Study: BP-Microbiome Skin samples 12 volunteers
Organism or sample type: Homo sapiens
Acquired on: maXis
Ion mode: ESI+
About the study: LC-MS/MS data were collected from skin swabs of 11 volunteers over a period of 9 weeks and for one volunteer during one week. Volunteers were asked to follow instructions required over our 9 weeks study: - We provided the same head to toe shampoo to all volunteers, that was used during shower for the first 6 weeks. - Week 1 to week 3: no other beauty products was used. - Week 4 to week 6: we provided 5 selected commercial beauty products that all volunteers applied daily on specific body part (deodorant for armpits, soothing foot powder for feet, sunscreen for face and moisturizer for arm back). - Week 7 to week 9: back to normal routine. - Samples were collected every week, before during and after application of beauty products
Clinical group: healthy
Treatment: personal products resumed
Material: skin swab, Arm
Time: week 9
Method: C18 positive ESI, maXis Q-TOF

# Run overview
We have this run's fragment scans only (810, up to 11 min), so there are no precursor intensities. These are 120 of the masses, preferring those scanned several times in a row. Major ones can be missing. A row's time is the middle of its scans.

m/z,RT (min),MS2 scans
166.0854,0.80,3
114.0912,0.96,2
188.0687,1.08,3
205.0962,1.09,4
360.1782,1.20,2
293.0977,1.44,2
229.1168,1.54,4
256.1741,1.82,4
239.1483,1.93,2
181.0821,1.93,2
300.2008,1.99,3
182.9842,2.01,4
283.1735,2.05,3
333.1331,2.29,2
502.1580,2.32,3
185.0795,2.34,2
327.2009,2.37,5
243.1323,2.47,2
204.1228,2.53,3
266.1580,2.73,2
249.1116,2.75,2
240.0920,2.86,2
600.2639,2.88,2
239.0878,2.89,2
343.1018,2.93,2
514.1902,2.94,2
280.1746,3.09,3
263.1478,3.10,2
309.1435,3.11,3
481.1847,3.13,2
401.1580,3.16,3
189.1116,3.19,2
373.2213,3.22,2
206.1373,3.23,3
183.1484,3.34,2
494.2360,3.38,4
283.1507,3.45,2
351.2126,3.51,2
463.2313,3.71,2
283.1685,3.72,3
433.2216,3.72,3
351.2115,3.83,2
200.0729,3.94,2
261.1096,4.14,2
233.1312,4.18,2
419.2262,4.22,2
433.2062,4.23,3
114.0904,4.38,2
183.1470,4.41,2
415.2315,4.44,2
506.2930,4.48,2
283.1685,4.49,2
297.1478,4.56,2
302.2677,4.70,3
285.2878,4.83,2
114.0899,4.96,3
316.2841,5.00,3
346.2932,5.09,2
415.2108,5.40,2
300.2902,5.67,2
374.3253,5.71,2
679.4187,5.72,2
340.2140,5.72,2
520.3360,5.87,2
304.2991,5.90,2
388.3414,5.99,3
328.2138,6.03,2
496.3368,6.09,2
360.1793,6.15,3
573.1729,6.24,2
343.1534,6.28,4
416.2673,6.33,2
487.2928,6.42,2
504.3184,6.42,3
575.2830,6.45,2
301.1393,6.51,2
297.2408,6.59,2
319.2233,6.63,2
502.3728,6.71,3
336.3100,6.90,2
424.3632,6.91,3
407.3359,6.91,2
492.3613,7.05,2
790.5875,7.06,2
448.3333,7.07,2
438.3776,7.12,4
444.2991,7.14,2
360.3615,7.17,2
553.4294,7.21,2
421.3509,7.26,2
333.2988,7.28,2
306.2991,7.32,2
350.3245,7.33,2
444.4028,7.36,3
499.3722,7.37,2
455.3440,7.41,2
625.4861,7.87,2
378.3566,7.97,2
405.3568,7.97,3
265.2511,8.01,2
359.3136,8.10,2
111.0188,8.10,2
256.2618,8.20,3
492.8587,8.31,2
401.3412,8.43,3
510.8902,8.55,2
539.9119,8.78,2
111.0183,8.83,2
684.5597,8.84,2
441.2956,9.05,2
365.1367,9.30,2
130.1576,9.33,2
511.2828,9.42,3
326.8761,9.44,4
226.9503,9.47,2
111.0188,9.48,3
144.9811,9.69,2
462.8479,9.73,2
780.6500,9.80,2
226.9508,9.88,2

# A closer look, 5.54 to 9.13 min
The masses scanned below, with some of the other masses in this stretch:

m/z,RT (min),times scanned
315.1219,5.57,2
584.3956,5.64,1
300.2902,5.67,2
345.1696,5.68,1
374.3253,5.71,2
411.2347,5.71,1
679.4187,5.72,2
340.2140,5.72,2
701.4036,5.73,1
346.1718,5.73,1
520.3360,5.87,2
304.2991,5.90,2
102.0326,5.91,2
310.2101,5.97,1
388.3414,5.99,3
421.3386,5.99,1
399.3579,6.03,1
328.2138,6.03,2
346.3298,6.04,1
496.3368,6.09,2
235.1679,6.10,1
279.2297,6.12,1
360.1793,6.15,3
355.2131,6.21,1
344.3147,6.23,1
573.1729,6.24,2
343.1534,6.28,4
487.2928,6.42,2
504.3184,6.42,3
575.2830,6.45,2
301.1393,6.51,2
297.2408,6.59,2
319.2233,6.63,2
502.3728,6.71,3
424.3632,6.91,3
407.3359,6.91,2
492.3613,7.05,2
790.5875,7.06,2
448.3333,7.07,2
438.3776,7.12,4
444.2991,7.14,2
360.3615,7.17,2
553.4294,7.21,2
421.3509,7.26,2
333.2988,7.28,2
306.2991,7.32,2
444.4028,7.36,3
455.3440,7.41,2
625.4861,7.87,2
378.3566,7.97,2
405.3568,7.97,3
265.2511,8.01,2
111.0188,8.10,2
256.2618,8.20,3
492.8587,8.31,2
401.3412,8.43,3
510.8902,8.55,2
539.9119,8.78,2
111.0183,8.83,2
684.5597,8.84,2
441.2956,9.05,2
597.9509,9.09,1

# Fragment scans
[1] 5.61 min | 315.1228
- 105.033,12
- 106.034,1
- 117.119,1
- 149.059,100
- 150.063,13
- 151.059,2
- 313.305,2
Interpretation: Likely Diethylene glycol dibenzoate, O=C(OCCOCCOC(=O)c1ccccc1)c1ccccc1 (C18H18O5, [M+H]+). Confidence 0.84.
Annotated peaks:
- 149.059 C9H9O2+ (*CCOC(=O)c1ccccc1)
- 105.033 C7H5O+ benzoyl
Candidates for C18H18O5 [M+H]+, with the chance of each:
- 84% Diethylene glycol dibenzoate, O=C(OCCOCCOC(=O)c1ccccc1)c1ccccc1
- 16% something else

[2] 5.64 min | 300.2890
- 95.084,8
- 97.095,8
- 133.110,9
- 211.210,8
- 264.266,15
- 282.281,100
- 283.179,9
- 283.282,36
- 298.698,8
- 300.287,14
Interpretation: C18H38NO2+; most likely C18H37NO2 as [M+H]+. No structure assigned. Confidence 0.89.
Annotated peaks:
- 300.287 C18H38NO2+ precursor
- 282.281 C18H36NO+
- 264.266 C18H34N+
- 95.084 C7H11+

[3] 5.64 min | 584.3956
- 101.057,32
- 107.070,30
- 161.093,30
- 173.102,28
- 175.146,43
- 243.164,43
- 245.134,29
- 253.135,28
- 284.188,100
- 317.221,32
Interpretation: Small ions: 173.102 C6H13N4O2+, 107.070 C4H11O3+.

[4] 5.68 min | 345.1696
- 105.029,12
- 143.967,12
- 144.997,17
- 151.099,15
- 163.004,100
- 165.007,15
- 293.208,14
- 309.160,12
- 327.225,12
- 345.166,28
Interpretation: Best ion formula, uncertain: C15H30NaO5S+. Another ion of the same compound would help confirm this.

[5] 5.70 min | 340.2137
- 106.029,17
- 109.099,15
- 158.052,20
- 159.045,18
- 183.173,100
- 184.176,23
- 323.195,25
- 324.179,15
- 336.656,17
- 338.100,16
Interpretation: Best ion formula, uncertain: C15H34NO5S+.

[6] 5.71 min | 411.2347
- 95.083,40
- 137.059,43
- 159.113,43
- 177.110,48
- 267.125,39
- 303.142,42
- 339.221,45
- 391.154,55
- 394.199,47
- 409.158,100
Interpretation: The ion is C20H36NaO7+. Another ion of the same compound would help confirm this. Some main peaks are unassigned, so the spectrum may be mixed.

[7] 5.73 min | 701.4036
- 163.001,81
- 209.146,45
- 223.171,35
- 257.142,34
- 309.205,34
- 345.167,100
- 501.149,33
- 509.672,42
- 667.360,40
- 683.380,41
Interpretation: Tentative formulas, best first: C42H52F3N4O2+, score 0.39.

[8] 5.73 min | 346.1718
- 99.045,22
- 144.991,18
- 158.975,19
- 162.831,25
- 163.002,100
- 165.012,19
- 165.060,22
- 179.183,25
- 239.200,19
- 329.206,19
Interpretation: Small ions: 99.045 C5H7O2+.

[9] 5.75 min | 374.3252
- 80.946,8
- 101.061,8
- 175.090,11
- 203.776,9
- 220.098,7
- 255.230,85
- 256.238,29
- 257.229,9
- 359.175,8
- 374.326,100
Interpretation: Best ion formula, uncertain: C21H44NO4+. This scan alone may not settle the call. Confidence 0.88.
Annotated peaks:
- 374.326 C21H44NO4+ precursor
- 255.230 C16H31O2+

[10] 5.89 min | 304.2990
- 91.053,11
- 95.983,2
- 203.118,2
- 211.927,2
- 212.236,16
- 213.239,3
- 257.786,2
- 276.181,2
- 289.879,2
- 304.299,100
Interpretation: Tentatively Benzododecinium, CCCCCCCCCCCC[N+](C)(C)Cc1ccccc1 or a related isomer (C21H38N, [M]+).

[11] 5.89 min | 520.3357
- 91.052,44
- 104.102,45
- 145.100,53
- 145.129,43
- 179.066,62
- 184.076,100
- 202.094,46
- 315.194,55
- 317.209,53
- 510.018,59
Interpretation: The ion is C26H51NO7P+. This scan alone may not settle the call. Some main peaks are unassigned, so the spectrum may be mixed.

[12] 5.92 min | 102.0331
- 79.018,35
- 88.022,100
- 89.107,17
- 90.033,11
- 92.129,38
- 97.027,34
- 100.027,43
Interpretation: No confident match or formula.

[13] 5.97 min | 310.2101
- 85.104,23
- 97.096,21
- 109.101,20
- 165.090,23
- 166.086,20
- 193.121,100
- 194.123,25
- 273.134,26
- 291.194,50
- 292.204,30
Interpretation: Best ion formula, uncertain: C18H29O4+. What was isolated is the M+1 isotope of that ion.

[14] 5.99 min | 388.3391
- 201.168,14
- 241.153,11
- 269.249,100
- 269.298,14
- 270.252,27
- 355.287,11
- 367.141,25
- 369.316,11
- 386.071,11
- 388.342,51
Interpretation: Best ion formula, uncertain: C22H46NO4+. This scan alone may not settle the call.

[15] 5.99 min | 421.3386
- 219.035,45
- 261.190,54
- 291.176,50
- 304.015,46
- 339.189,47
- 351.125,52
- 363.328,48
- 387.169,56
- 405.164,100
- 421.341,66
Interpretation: Best ion formula, uncertain: C23H46N2NaO3+. This scan alone may not settle the call. Some main peaks are unassigned, so the spectrum may be mixed.

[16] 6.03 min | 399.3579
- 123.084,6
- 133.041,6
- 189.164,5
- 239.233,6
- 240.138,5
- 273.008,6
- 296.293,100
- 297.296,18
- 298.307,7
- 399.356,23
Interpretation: C23H47N2O3+; most likely C23H46N2O3 as [M+H]+. No structure assigned. Confidence 0.82.
Annotated peaks:
- 399.356 C23H47N2O3+ precursor
- 296.293 C19H38NO+
- 189.164 C14H21+
Candidates for C23H46N2O3 [M+H]+, with the chance of each:
- 50% pendecamaine, CCCCCCCCCCCCCCCC(=O)NCCC[N+](C)(C)CC(=O)[O-]
- 50% something else

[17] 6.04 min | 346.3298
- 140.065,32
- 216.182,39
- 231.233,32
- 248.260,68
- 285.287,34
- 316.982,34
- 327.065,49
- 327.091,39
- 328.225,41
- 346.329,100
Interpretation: Best ion formula, uncertain: C20H44NO3+. This scan alone may not settle the call. Some main peaks are unassigned, so the spectrum may be mixed.

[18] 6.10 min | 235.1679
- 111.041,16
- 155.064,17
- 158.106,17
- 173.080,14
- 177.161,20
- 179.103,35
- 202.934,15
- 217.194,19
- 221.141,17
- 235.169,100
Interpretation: Best ion formula, uncertain: C15H23O2+. This scan alone may not settle the call. Some main peaks are unassigned, so the spectrum may be mixed.

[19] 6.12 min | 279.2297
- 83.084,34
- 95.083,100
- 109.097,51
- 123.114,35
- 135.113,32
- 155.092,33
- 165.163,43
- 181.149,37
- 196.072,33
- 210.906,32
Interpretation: The ion is C18H31O2+. This scan alone may not settle the call. Some main peaks are unassigned, so the spectrum may be mixed.

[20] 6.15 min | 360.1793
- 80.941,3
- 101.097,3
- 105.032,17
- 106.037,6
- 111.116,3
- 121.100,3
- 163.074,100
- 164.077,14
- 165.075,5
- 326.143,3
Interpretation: Tentatively Di(propylene glycol) dibenzoate, CC(COCC(C)OC(=O)c1ccccc1)OC(=O)c1ccccc1 (C20H22O5, [M+NH4]+). Confidence 0.60.
Annotated peaks:
- 165.075 C6H13O5+
- 163.074 C10H11O2+
- 105.032 C7H5O+
Candidates for C20H22O5 [M+NH4]+, with the chance of each:
- 60% Di(propylene glycol) dibenzoate, CC(COCC(C)OC(=O)c1ccccc1)OC(=O)c1ccccc1
- 14% 2-(2-benzoyloxypropoxy)propyl benzoate, CC(COC(=O)c1ccccc1)OCC(C)OC(=O)c1ccccc1
- 6% 2-(1-benzoyloxypropan-2-yloxy)propyl benzoate, CC(COC(=O)c1ccccc1)OC(C)COC(=O)c1ccccc1
- 4% 3-(3-benzoyloxypropoxy)propyl benzoate, O=C(OCCCOCCCOC(=O)c1ccccc1)c1ccccc1
- 16% something else

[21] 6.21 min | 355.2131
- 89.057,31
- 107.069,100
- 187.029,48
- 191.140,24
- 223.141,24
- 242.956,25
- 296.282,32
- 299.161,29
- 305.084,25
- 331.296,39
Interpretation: Best ion formula, uncertain: C16H35O6S+. This scan alone may not settle the call. Some main peaks are unassigned, so the spectrum may be mixed.

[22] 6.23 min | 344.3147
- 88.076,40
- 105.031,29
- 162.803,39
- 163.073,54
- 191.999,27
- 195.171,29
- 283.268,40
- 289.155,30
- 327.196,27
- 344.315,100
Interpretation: Small ions: 88.076 C4H10NO+.

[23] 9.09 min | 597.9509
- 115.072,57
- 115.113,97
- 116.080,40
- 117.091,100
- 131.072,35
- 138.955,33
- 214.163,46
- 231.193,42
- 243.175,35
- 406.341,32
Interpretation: Small ions: 116.080 C4H10N3O+, 115.113 C7H15O+.

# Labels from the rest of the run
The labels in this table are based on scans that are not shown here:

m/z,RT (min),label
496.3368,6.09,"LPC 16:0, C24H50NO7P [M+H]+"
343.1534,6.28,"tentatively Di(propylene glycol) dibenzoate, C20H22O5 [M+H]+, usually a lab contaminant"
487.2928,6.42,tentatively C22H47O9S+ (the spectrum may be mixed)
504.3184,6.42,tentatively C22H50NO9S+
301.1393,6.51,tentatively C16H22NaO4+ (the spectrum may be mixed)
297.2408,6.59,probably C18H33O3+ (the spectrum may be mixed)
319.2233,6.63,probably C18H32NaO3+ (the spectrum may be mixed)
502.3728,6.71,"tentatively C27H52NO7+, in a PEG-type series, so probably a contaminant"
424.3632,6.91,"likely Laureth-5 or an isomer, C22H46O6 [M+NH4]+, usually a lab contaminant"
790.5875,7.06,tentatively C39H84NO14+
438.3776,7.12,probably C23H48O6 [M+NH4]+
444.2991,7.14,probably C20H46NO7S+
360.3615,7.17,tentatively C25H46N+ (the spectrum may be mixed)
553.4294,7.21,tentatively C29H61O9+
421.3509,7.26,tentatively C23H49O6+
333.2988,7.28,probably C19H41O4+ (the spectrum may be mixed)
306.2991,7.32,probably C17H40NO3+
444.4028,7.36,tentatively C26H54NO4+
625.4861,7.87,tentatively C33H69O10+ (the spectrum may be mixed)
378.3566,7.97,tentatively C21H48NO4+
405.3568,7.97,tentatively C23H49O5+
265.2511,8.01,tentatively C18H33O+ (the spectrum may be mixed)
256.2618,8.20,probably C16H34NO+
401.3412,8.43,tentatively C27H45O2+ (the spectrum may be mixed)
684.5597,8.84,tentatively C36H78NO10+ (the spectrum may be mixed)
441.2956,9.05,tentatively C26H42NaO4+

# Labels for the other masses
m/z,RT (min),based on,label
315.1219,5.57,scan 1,"likely Diethylene glycol dibenzoate, C18H18O5 [M+H]+, usually a lab contaminant"
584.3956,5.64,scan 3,not assigned
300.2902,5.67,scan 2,probably C18H37NO2 [M+H]+
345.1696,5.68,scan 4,tentatively C15H30NaO5S+
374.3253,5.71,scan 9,tentatively C21H44NO4+
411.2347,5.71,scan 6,probably C20H36NaO7+ (the spectrum may be mixed)
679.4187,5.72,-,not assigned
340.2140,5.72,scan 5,tentatively C15H34NO5S+
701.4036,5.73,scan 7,not assigned
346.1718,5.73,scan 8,not assigned
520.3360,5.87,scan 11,probably C26H51NO7P+ (the spectrum may be mixed)
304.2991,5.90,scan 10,"tentatively Benzododecinium or an isomer, C21H38N [M]+, usually a lab contaminant"
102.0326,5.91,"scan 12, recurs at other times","not assigned (perhaps background, or a peak's tail)"
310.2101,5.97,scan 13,perhaps an isotope peak of C18H29O4+
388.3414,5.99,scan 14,tentatively C22H46NO4+
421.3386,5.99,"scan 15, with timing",probably [M+Na]+ of the molecule that gives 399.3579 (C23H46N2O3)
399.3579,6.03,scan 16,probably C23H46N2O3 [M+H]+
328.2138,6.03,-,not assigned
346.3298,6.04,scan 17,tentatively C20H44NO3+ (the spectrum may be mixed)
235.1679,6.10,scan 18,tentatively C15H23O2+ (the spectrum may be mixed)
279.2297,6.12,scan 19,probably C18H31O2+ (the spectrum may be mixed)
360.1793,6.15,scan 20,"tentatively Di(propylene glycol) dibenzoate, C20H22O5 [M+NH4]+, usually a lab contaminant"
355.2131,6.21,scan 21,tentatively C16H35O6S+ (the spectrum may be mixed)
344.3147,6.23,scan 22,not assigned
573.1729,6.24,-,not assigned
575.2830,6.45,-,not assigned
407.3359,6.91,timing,"probably [M+H]+ of the molecule that gives 424.3632 (likely Laureth-5 or an isomer), usually a lab contaminant"
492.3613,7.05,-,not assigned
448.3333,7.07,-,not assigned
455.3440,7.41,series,"probably an ethoxylated polymer, in a series with steps of C2H4O"
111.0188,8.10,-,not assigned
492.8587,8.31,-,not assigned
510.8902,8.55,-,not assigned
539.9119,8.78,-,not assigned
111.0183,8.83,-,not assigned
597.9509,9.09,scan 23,not assigned

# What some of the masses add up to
- At 6.03 min, 2 masses probably come from one molecule, C23H46N2O3: 399.3579 [M+H]+ and 421.3386 [M+Na]+.
- At 6.91 min, 2 masses probably come from one molecule, likely Laureth-5 or an isomer (C22H46O6), usually a lab contaminant: 424.3632 [M+NH4]+ and 407.3359 [M+H]+.